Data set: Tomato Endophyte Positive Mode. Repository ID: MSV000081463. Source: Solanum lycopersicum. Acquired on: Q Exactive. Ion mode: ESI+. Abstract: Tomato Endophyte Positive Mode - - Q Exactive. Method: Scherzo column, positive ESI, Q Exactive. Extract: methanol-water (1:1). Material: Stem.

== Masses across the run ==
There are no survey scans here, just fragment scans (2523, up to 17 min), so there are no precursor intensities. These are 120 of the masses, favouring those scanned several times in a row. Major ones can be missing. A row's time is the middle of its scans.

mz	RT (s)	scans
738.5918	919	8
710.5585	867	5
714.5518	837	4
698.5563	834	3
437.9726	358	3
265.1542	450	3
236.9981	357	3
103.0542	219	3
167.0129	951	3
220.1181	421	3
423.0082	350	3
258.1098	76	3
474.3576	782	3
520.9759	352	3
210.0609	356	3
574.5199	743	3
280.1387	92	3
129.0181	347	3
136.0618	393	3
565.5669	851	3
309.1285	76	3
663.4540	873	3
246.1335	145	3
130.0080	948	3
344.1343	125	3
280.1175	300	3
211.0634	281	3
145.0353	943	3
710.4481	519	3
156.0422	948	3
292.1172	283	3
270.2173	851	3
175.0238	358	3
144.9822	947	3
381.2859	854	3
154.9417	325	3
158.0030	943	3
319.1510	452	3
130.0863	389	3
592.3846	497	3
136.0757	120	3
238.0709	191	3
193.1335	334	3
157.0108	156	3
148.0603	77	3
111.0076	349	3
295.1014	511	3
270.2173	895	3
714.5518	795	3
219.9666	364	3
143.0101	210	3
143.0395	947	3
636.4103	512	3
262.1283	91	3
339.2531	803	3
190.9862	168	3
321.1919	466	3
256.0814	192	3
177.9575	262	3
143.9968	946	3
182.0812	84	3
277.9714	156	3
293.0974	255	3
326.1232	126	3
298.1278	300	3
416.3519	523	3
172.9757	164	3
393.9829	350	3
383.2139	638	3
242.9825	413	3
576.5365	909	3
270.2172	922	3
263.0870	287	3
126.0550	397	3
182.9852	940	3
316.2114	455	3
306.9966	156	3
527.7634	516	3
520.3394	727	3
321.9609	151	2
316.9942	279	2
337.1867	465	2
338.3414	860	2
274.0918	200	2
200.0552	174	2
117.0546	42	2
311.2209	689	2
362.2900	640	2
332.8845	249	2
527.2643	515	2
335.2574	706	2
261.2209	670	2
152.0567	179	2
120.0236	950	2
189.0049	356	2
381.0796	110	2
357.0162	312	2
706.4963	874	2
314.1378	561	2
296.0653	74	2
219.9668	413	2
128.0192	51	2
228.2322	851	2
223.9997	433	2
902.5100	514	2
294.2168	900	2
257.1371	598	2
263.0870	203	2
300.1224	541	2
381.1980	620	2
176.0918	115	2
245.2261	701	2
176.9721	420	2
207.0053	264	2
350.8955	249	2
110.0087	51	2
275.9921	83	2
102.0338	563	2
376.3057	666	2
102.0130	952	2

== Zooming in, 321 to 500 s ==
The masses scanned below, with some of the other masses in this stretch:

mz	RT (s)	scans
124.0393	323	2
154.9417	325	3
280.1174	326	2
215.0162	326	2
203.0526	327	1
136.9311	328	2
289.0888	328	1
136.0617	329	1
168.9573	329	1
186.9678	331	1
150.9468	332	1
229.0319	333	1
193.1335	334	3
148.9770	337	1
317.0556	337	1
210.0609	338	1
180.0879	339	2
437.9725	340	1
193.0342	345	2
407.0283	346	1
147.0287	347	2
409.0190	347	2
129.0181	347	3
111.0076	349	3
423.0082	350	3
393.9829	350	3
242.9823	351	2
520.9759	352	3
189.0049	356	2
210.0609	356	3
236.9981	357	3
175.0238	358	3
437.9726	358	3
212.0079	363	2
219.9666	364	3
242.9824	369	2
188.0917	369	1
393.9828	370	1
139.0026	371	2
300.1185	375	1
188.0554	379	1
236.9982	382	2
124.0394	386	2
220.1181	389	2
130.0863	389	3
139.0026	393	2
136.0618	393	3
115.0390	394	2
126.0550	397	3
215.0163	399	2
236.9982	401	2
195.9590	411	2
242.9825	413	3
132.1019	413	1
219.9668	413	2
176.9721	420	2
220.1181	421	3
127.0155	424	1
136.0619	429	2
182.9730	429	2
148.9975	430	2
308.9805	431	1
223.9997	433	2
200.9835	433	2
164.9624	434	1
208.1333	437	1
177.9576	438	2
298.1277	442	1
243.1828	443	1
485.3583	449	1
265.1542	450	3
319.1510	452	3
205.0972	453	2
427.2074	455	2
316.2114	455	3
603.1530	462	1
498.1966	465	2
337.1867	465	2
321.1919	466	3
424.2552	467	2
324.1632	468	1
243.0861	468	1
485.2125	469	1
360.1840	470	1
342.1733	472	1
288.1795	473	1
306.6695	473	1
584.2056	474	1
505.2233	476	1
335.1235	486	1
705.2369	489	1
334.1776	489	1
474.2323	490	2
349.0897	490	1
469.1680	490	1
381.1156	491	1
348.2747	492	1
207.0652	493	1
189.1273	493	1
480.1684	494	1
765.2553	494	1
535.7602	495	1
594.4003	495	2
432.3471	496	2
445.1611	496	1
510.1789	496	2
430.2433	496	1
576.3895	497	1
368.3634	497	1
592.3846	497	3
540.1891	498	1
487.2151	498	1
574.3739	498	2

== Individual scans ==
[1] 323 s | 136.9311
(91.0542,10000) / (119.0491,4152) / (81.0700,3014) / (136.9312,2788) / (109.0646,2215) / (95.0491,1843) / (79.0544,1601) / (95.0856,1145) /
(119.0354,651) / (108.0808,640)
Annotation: Unknown.

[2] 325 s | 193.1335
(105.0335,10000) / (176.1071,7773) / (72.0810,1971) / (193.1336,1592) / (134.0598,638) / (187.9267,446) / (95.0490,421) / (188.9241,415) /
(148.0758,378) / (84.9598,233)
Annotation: [M+H]+ of C11H16N2O; best candidate, uncertain: Aminobutyl benzamide, NCCCCNC(=O)c1ccccc1. Likely class: Benzene and substituted derivatives.
Possible structures for C11H16N2O [M+H]+ (probability): Aminobutyl benzamide, NCCCCNC(=O)c1ccccc1 (68%); other (32%)
Peak formulas, by exact mass: 193.1336: C11H17N2O+ precursor; 176.1071: C11H14NO+ (NH3 lost); 134.0598: C8H8NO+ (C3H9N lost); 105.0335: C7H5O+ (C4H12N2 lost); 95.0490: C6H7O+ (C5H10N2 lost); 72.0810: C4H10N+ (C7H7NO lost)

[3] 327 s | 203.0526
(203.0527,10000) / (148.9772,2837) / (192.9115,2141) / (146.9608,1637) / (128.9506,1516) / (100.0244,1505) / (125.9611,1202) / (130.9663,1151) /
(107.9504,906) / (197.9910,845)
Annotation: Tentative composition C6H12NaO6+. May be an in-source fragment. Some main peaks are unassigned, so the spectrum may be mixed.

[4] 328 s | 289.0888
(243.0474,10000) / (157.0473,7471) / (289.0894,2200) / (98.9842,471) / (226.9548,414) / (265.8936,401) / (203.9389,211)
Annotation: Ion C10H18NaO8+, likely [M+Na]+ of C10H18O8; structure open. Likely class: Organooxygen compounds.
Peak formulas, by exact mass: 289.0894: C10H18NaO8+ precursor; 243.0474: C8H12NaO7+ (C2H6O lost); 157.0473: C5H10NaO4+ (C5H8O4 lost)

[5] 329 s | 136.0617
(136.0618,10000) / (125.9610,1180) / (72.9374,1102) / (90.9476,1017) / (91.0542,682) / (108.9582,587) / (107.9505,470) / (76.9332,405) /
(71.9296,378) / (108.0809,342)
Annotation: Tentative composition C5H6N5+.

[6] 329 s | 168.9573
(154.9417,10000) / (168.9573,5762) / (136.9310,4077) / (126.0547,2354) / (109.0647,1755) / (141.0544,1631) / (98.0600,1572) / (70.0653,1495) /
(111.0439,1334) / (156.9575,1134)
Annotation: Likely metal adduct ion. This scan alone may not settle the call.

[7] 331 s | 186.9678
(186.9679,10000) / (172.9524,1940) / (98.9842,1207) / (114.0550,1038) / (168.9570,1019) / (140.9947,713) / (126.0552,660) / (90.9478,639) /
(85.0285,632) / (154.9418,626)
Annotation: Likely inorganic or metal-containing ion.

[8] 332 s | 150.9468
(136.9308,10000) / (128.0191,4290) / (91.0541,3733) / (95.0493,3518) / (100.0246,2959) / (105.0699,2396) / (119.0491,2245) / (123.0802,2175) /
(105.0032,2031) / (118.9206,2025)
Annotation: Mass differences fit CH4O to 118.9206.

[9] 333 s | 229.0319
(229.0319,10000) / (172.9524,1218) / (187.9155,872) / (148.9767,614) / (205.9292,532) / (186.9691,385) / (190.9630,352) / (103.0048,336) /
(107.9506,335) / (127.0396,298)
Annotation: Likely inorganic or metal-containing ion.

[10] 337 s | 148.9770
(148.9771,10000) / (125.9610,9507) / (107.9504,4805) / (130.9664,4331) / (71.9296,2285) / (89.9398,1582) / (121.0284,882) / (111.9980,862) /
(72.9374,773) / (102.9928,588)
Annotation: Probably not a sample metabolite as such: iron adduct ion, FeC2H7NO3+.

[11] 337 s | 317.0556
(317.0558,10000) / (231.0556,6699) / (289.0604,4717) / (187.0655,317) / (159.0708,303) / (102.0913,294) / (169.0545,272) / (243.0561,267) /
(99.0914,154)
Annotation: Mass differences fit CO to 289.0604, C3H2O3 to 231.0556. Ranked ion formulas (unconfirmed): C10H13N4O6S+, score 0.19.

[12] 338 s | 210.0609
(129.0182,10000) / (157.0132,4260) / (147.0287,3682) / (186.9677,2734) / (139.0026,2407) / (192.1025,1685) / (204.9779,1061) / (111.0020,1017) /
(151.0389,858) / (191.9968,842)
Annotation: [M+NH4]+ of C6H8O7, probably Citric acid, O=C(O)CC(O)(CC(=O)O)C(=O)O. Likely class: Carboxylic acids and derivatives.
Possible structures for C6H8O7 [M+NH4]+ (probability): Citric acid, O=C(O)CC(O)(CC(=O)O)C(=O)O (85%); other (15%)
Peak formulas, by exact mass: 157.0132: C6H5O5+ (2 H2O + NH3 lost); 147.0287: C5H7O5+ (CH5NO2 lost); 129.0182: C5H5O4+

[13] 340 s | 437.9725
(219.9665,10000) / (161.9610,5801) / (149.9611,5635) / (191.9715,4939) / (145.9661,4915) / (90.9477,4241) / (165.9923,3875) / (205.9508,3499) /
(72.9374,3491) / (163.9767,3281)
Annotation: Likely inorganic or metal-containing ion.

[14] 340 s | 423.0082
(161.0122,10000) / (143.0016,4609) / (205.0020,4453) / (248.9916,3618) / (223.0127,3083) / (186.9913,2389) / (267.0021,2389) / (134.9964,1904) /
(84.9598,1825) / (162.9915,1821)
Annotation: Likely metal adduct ion.

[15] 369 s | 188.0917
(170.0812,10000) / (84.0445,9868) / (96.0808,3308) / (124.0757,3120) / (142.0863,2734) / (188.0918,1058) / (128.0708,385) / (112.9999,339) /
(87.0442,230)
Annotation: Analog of Aminoadipate (NC(CCCC(=O)O)C(=O)O); mass difference +26.0157, +C2H2. Likely C8H13NO4, observed as [M+H]+. The link is tentative.
Peak formulas, by exact mass: 188.0918: C8H14NO4+ precursor; 170.0812: C8H12NO3+ (H2O lost); 142.0863: C7H12NO2+ (CH2O2 lost); 128.0708: C6H10NO2+ (C2H4O2 lost); 124.0757: C7H10NO+ (CH2O2 + H2O lost); 96.0808: C6H10N+ (C2H4O4 lost); 84.0445: C4H6NO+ (C4H8O3 lost)

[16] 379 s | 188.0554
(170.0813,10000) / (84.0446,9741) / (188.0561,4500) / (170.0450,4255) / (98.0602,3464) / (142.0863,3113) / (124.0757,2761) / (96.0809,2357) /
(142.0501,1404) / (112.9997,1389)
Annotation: Ion C7H10NO5+, likely [M+H]+ of C7H9NO5; structure open.
Peak formulas, by exact mass: 188.0561: C7H10NO5+ precursor; 170.0450: C7H8NO4+ (H2O lost); 142.0501: C6H8NO3+ (CH2O2 lost); 98.0602: C5H8NO+ (C2H2O4 lost); 84.0446: C4H6NO+ (C3H4O4 lost)

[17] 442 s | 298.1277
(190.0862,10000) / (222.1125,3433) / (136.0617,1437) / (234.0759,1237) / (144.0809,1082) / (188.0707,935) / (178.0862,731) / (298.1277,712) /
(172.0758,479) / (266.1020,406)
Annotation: Formula only (level 4): C14H19NO6, [M+H]+.
Peak formulas, by exact mass: 298.1277: C14H20NO6+ precursor; 266.1020: C13H16NO5+ (CH4O lost); 234.0759: C12H12NO4+; 222.1125: C12H16NO3+ (C2H4O3 lost); 190.0862: C11H12NO2+ (C3H8O4 lost); 188.0707: C11H10NO2+; 178.0862: C10H12NO2+ (C4H8O4 lost); 172.0758: C11H10NO+; 144.0809: C10H10N+ (C4H10O6 lost)

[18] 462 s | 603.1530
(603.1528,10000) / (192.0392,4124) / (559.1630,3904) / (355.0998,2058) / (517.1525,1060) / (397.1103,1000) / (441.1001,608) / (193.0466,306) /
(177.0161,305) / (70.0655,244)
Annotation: Ion C23H32NaO17+, likely [M+Na]+ of C23H32O17; structure open. Likely class: Organooxygen compounds.
Peak formulas, by exact mass: 603.1528: C23H32NaO17+ precursor; 559.1630: C22H32NaO15+ (CO2 lost); 517.1525: C20H30NaO14+ (C3H2O3 lost); 441.1001: C17H22NaO12+ (C6H10O5 lost); 397.1103: C16H22NaO10+; 355.0998: C14H20NaO9+; 193.0466: C8H10NaO4+; 192.0392: C8H9NaO4+•; 177.0161: C7H6NaO4+

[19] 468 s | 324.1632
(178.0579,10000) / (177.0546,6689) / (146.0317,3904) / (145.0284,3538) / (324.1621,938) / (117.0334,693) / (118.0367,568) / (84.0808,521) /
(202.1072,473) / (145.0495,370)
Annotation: Tentative composition C17H26NO3S+. This scan alone may not settle the call. Some main peaks are unassigned, so the spectrum may be mixed.

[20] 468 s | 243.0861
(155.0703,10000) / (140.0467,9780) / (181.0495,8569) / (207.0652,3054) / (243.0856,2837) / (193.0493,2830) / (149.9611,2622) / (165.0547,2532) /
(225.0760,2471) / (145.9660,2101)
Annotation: Ion C11H15O6+, likely [M+H]+ of C11H14O6; structure open. Likely class: Organooxygen compounds.
Possible structures for C11H14O6 [M+H]+ (probability): 2,3-dihydroxy-1-(4-hydroxy-3,5-dimethoxyphenyl)propan-1-one, COc1cc(C(=O)C(O)CO)cc(OC)c1O (48%); methyl 2-hydroxy-2-(4-hydroxy-3,5-dimethoxyphenyl)acetate, COC(=O)C(O)c1cc(OC)c(O)c(OC)c1 (4%); other (48%)
Peak formulas, by exact mass: 243.0856: C11H15O6+ precursor; 225.0760: C11H13O5+ (H2O lost); 207.0652: C11H11O4+ (2 H2O lost); 193.0493: C10H9O4+; 181.0495: C9H9O4+ (C2H6O2 lost); 165.0547: C9H9O3+ (C2H6O3 lost); 155.0703: C8H11O3+ (C3H4O3 lost); 140.0467: C7H8O3+•

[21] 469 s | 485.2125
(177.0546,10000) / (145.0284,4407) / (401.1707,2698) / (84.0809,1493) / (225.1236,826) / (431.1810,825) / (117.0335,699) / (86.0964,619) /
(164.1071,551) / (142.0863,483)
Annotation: Ion C22H33N2O10+, likely [M+H]+ of C22H32N2O10; structure open.
Peak formulas, by exact mass: 431.1810: C22H27N2O7+ (3 H2O lost); 401.1707: C21H25N2O6+; 225.1236: C11H17N2O3+; 177.0546: C10H9O3+; 164.1071: C10H14NO+; 145.0284: C9H5O2+; 142.0863: C7H12NO2+; 117.0335: C8H5O+; 86.0964: C5H12N+; 84.0809: C5H10N+

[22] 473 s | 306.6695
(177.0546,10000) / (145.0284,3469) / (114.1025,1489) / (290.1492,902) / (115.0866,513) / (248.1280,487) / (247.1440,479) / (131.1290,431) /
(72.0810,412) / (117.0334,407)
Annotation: Not annotated.

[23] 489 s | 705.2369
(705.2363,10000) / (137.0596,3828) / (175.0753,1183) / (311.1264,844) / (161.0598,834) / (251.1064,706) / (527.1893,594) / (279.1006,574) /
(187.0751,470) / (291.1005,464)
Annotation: [M+Na]+ of C32H42O16; a weak lead is COc1cc(C2Oc3c(OC)cc(C=CCOC4OC(CO)C(O)C(O)C4O)cc3C2CO)ccc1OC1OC(CO)C(O)C(O)C1O or something close to it. Likely class: 2-arylbenzofuran flavonoids.
Possible structures for C32H42O16 [M+Na]+ (probability): COc1cc(C2Oc3c(OC)cc(C=CCOC4OC(CO)C(O)C(O)C4O)cc3C2CO)ccc1OC1OC(CO)C(O)C(O)C1O (18%); COc1ccc(C2Oc3c(OC)cc(C=CCOC4OC(CO)C(O)C(O)C4O)cc3C2CO)cc1OC1OC(CO)C(O)C(O)C1O (5%); COc1cc(C2Oc3c(OC)cc(C=CCOC4OC(CO)C(O)C(O)C4O)cc3C2COC2OC(CO)C(O)C(O)C2O)ccc1O (in silico) (3%); other (74%)
Peak formulas, by exact mass: 705.2363: C32H42NaO16+ precursor; 279.1006: C18H15O3+; 251.1064: C17H15O2+; 187.0751: C12H11O2+; 175.0753: C11H11O2+; 161.0598: C10H9O2+; 137.0596: C8H9O2+

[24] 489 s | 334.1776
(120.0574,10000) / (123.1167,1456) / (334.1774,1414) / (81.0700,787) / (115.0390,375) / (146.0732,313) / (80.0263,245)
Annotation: Ion C16H29ClNO4+, likely [M+H]+ of C16H28ClNO4; structure open.
Possible structures for C16H28ClNO4 [M+H]+ (probability): CC1(C)CC(OC(=O)CCCC(=O)O)CC(C)(C)N1CCCl (in silico) (14%); other (86%)
Peak formulas, by exact mass: 334.1774: C16H29ClNO4+ precursor; 123.1167: C9H15+; 120.0574: C5H11ClN+; 81.0700: C6H9+

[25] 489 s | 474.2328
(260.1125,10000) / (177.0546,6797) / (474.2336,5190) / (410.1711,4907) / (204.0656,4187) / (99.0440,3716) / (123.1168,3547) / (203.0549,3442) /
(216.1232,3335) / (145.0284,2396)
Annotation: Low-mass fragments fit 123.1168 C9H15+, 99.0440 C5H7O2+.

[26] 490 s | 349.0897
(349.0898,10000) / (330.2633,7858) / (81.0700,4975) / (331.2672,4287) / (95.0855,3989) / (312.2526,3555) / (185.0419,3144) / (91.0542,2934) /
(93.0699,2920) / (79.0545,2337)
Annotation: Low-mass fragments fit 95.0855 C7H11+, 93.0699 C7H9+, 91.0542 C7H7+, 81.0700 C6H9+, 79.0545 C6H7+.

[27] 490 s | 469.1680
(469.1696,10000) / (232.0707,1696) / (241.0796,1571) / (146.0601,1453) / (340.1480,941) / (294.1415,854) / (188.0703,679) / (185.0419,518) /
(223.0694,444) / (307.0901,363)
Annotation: [M+Na]+ of C20H30O11; a weak lead is COc1cc(C=CCO)cc(OC)c1OC(CO)COC1OC(CO)C(O)C(O)C1O or something close to it.

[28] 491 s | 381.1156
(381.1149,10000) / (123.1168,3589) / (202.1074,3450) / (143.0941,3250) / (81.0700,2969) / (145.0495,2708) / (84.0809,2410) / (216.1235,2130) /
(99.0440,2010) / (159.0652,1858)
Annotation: Low-mass fragments fit 123.1168 C9H15+, 99.0440 C5H7O2+, 84.0809 C5H10N+, 81.0700 C6H9+.

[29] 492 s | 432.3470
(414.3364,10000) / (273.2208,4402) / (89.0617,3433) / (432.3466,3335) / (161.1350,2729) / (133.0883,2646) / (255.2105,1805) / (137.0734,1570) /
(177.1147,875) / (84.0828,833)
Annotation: Ion C27H46NO3+, likely [M+H]+ of C27H45NO3; structure open. Likely class: Steroids and steroid derivatives. This scan alone may not settle the call.
Peak formulas, by exact mass: 432.3466: C27H46NO3+ precursor; 414.3364: C27H44NO2+ (H2O lost); 273.2208: C19H29O+ (C8H17NO2 lost); 255.2105: C19H27+ (C8H19NO3 lost)

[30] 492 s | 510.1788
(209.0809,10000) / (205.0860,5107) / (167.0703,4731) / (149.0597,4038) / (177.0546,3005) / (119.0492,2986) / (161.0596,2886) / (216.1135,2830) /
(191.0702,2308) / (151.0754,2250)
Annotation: Tentative composition C24H32NO9S+.
Peak formulas, by exact mass: 216.1135: C14H16O2+•; 209.0809: C11H13O4+; 205.0860: C12H13O3+; 191.0702: C11H11O3+; 177.0546: C10H9O3+; 167.0703: C9H11O3+; 161.0596: C10H9O2+; 151.0754: C9H11O2+; 149.0597: C9H9O2+; 119.0492: C8H7O+

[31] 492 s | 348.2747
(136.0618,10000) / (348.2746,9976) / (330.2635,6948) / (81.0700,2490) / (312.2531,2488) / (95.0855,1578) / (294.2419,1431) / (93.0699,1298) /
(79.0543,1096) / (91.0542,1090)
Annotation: Ion C18H38NO5+, likely [M+H]+ of C18H37NO5; structure open.
Peak formulas, by exact mass: 348.2746: C18H38NO5+ precursor; 330.2635: C18H36NO4+ (H2O lost); 312.2531: C18H34NO3+ (2 H2O lost); 294.2419: C18H32NO2+ (3 H2O lost); 95.0855: C7H11+; 93.0699: C7H9+; 91.0542: C7H7+; 81.0700: C6H9+; 79.0543: C6H7+

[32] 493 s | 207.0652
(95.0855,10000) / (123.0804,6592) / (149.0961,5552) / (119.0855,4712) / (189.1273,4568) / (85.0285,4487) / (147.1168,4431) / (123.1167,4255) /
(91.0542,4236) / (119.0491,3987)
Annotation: Composition C11H11O4+; not identified further.

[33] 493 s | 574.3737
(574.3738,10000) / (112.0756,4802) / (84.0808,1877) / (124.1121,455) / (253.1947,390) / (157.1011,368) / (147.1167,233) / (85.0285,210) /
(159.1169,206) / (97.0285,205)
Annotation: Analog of gamma-Chaconine (CC1CCC2C(C)C3C(CC4C5CC=C6CC(OC7OC(CO)C(O)C(O)C7O)CCC6(C)C5CCC43C)N2C1); mass difference +13.9793, +O -H2. Likely C33H51NO7, observed as [M+H]+. The scaffold is a hypothesis.
Peak formulas, by exact mass: 574.3738: C33H52NO7+ precursor; 159.1169: C12H15+; 157.1011: C12H13+; 147.1167: C11H15+; 112.0756: C6H10NO+; 97.0285: C5H5O2+; 85.0285: C4H5O2+; 84.0808: C5H10N+

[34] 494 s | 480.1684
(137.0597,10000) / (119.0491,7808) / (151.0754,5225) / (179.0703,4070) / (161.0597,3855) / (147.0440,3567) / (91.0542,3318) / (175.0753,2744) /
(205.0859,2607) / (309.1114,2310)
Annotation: Tentative composition C23H30NO8S+.
Peak formulas, by exact mass: 309.1114: C19H17O4+; 205.0859: C12H13O3+; 179.0703: C10H11O3+; 175.0753: C11H11O2+; 161.0597: C10H9O2+; 151.0754: C9H11O2+; 147.0440: C9H7O2+; 137.0597: C8H9O2+; 119.0491: C8H7O+; 91.0542: C7H7+

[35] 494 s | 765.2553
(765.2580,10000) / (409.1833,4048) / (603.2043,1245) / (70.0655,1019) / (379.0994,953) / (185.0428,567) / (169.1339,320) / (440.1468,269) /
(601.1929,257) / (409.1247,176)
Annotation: Mass differences fit C6H10O5 to 603.2043. Low-mass fragments fit 169.1339 C9H17N2O+, 70.0655 C4H8N+.

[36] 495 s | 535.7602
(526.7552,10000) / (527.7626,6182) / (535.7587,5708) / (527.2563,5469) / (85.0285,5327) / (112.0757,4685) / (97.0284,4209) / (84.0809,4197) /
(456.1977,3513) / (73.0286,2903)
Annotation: Low-mass fragments fit 112.0757 C6H10NO+, 97.0284 C5H5O2+, 85.0285 C4H5O2+, 84.0809 C5H10N+, 73.0286 C3H5O2+.

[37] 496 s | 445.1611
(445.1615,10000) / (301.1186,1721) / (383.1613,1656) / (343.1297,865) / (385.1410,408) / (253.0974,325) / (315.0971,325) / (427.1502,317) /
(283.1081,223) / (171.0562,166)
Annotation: Likely metal adduct ion.

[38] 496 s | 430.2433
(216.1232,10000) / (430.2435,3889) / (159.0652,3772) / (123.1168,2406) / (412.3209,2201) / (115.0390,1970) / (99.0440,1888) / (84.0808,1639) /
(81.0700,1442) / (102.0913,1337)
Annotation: [M+H]+ of C21H35NO8, probably COC(=O)CCC(=O)OCCN1C(C)(C)CC(OC(=O)CCC(=O)OC)CC1(C)C. Likely class: Carboxylic acids and derivatives.
Possible structures for C21H35NO8 [M+H]+ (probability): COC(=O)CCC(=O)OCCN1C(C)(C)CC(OC(=O)CCC(=O)OC)CC1(C)C (76%); other (24%)
Peak formulas, by exact mass: 430.2435: C21H36NO8+ precursor; 216.1232: C10H18NO4+; 159.0652: C7H11O4+; 123.1168: C9H15+; 115.0390: C5H7O3+; 102.0913: C5H12NO+; 99.0440: C5H7O2+; 84.0808: C5H10N+ tetrahydropyridinium (piperidine type); 81.0700: C6H9+

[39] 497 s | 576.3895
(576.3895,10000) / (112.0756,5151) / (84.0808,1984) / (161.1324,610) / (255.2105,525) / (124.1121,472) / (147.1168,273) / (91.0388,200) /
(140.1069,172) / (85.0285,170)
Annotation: Tentative composition C33H54NO7+.
Peak formulas, by exact mass: 576.3895: C33H54NO7+ precursor; 255.2105: C19H27+; 161.1324: C12H17+; 147.1168: C11H15+; 124.1121: C8H14N+; 112.0756: C6H10NO+; 84.0808: C5H10N+

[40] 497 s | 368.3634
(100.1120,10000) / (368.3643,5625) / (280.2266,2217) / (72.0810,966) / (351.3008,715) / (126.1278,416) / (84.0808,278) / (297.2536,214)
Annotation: Tentative composition C22H46N3O+. This scan alone may not settle the call.
Possible structures for C22H45N3O [M+H]+ (probability): C=CCCCCCCCC(=O)N(CCCCN(C)C)CCCCN(C)C (in silico) (13%); other (87%)
Peak formulas, by exact mass: 368.3643: C22H46N3O+ precursor; 126.1278: C8H16N+; 100.1120: C6H14N+; 72.0810: C4H10N+

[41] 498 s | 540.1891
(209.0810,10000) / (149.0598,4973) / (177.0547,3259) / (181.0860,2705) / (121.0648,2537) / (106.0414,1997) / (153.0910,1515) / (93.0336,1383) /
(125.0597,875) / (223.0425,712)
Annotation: Low-mass fragments fit 125.0597 C7H9O2+, 121.0648 C8H9O+, 93.0336 C6H5O+. Ranked ion formulas (unconfirmed): C21H34NO15+, score 0.39.

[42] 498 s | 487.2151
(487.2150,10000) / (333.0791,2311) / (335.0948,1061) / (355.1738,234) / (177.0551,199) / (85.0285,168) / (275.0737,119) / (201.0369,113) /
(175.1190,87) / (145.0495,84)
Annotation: [M+Na]+ of C21H36O11; a weak lead is C=CC(C)(CCC=C(C)CO)OC1OC(COC2OCC(O)C(O)C2O)C(O)C(O)C1O or something close to it. Likely class: Fatty Acyls.
Possible structures for C21H36O11 [M+Na]+ (probability): C=CC(C)(CCC=C(C)CO)OC1OC(COC2OCC(O)C(O)C2O)C(O)C(O)C1O (17%); other (83%)
Peak formulas, by exact mass: 487.2150: C21H36NaO11+ precursor; 355.1738: C16H28NaO7+ (C5H8O4 lost); 335.0948: C11H20NaO10+ (C10H16O lost); 333.0791: C11H18NaO10+ (C10H18O lost); 275.0737: C9H16NaO8+; 201.0369: C6H10NaO6+; 177.0551: C10H9O3+; 85.0285: C4H5O2+

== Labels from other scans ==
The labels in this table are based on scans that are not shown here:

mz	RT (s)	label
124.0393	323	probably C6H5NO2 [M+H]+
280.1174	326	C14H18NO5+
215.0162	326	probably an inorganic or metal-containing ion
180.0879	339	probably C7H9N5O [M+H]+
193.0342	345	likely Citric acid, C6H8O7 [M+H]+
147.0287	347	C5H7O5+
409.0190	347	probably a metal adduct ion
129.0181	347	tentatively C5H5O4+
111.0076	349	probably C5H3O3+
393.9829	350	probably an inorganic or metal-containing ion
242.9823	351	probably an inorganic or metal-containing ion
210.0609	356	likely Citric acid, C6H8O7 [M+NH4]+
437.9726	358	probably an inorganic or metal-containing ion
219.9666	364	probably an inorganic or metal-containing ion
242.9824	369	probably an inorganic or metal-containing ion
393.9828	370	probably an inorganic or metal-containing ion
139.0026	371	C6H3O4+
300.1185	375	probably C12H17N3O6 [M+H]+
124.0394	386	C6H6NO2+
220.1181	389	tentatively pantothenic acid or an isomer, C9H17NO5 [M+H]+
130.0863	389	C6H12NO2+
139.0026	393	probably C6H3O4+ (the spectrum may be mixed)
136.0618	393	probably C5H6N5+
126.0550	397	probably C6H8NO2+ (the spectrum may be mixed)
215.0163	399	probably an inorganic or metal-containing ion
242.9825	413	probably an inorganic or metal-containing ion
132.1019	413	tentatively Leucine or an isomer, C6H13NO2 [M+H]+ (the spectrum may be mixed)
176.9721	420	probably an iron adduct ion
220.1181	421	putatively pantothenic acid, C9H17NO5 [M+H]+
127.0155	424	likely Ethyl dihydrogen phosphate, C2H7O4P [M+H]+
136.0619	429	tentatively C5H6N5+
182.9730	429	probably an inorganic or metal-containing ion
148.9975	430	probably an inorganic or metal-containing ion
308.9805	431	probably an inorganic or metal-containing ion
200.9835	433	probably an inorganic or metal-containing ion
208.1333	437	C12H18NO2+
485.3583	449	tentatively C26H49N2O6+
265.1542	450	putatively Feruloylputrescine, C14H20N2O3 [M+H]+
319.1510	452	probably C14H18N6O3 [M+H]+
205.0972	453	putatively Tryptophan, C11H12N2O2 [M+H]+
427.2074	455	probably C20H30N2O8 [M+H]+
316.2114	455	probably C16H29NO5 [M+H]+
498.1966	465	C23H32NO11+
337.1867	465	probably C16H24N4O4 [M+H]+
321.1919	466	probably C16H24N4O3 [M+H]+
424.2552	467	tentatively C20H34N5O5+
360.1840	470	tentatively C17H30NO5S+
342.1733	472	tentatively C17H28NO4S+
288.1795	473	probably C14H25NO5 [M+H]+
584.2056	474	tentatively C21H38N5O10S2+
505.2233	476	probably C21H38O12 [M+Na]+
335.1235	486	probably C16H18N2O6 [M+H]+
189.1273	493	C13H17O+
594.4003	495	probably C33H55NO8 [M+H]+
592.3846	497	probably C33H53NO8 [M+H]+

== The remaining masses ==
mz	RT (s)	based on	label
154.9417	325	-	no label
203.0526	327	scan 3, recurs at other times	tentatively C6H12NaO6+ (the spectrum may be mixed) (perhaps background, or a peak's tail)
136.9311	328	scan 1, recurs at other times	no label (perhaps background, or a peak's tail)
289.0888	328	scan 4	probably C10H18O8 [M+Na]+
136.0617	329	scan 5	tentatively C5H6N5+
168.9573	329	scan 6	probably a metal adduct ion
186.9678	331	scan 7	probably an inorganic or metal-containing ion
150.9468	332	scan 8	no label
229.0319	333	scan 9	probably an inorganic or metal-containing ion
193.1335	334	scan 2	tentatively Aminobutyl benzamide, C11H16N2O [M+H]+
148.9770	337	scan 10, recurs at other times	probably an iron adduct ion (perhaps background, or a peak's tail)
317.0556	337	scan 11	no label
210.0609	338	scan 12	likely Citric acid, C6H8O7 [M+NH4]+
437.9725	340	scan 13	probably an inorganic or metal-containing ion
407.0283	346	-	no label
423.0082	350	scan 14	probably a metal adduct ion
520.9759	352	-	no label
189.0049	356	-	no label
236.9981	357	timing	probably [M+2Na-H]+ of the molecule that gives 210.0609 (likely Citric acid)
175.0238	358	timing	probably [M+H-H2O]+ of the molecule that gives 210.0609 (likely Citric acid)
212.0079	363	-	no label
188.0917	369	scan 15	probably C8H13NO4 [M+H]+
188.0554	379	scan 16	probably C7H9NO5 [M+H]+
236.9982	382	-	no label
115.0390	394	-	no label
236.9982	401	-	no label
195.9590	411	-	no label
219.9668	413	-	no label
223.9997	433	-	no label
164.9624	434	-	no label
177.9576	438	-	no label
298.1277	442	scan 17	probably C14H19NO6 [M+H]+
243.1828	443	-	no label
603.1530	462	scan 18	probably C23H32O17 [M+Na]+
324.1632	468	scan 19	tentatively C17H26NO3S+ (the spectrum may be mixed)
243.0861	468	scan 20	probably C11H14O6 [M+H]+
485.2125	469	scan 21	probably C22H32N2O10 [M+H]+
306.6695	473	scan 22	no label
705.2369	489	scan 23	tentatively COc1cc(C2Oc3c(OC)cc(C=CCOC4OC(CO)C(O)C(O)C4O)cc3C2CO)ccc1OC1OC(CO)C(O)C(O)C1O or an isomer, C32H42O16 [M+Na]+
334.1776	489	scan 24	probably C16H28ClNO4 [M+H]+
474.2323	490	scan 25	no label
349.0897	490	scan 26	no label
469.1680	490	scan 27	tentatively COc1cc(C=CCO)cc(OC)c1OC(CO)COC1OC(CO)C(O)C(O)C1O or an isomer, C20H30O11 [M+Na]+
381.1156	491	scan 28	no label
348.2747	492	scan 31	probably C18H37NO5 [M+H]+
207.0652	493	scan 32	probably C11H11O4+
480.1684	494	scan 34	tentatively C23H30NO8S+
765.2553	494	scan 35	no label
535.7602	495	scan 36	no label
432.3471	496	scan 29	probably C27H45NO3 [M+H]+
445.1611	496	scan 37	probably a metal adduct ion
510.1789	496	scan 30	tentatively C24H32NO9S+
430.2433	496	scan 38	likely COC(=O)CCC(=O)OCCN1C(C)(C)CC(OC(=O)CCC(=O)OC)CC1(C)C, C21H35NO8 [M+H]+, usually a lab contaminant
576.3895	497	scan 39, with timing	probably [M+H-H2O]+ of the molecule that gives 594.4003 (C33H55NO8)
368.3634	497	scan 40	tentatively C22H46N3O+
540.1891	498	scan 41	no label
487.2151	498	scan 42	tentatively C=CC(C)(CCC=C(C)CO)OC1OC(COC2OCC(O)C(O)C2O)C(O)C(O)C1O or an isomer, C21H36O11 [M+Na]+
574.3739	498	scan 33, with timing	probably [M+H-H2O]+ of the molecule that gives 592.3846 (C33H53NO8)

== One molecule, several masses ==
- At 356 s, 3 masses probably come from one molecule, likely Citric acid (C6H8O7): 210.0609 [M+NH4]+, 175.0238 [M+H-H2O]+ and 236.9981 [M+2Na-H]+.
- At 495 s, 2 masses probably come from one molecule, C33H55NO8: 594.4003 [M+H]+ and 576.3895 [M+H-H2O]+.
- At 497 s, 2 masses probably come from one molecule, C33H53NO8: 592.3846 [M+H]+ and 574.3739 [M+H-H2O]+.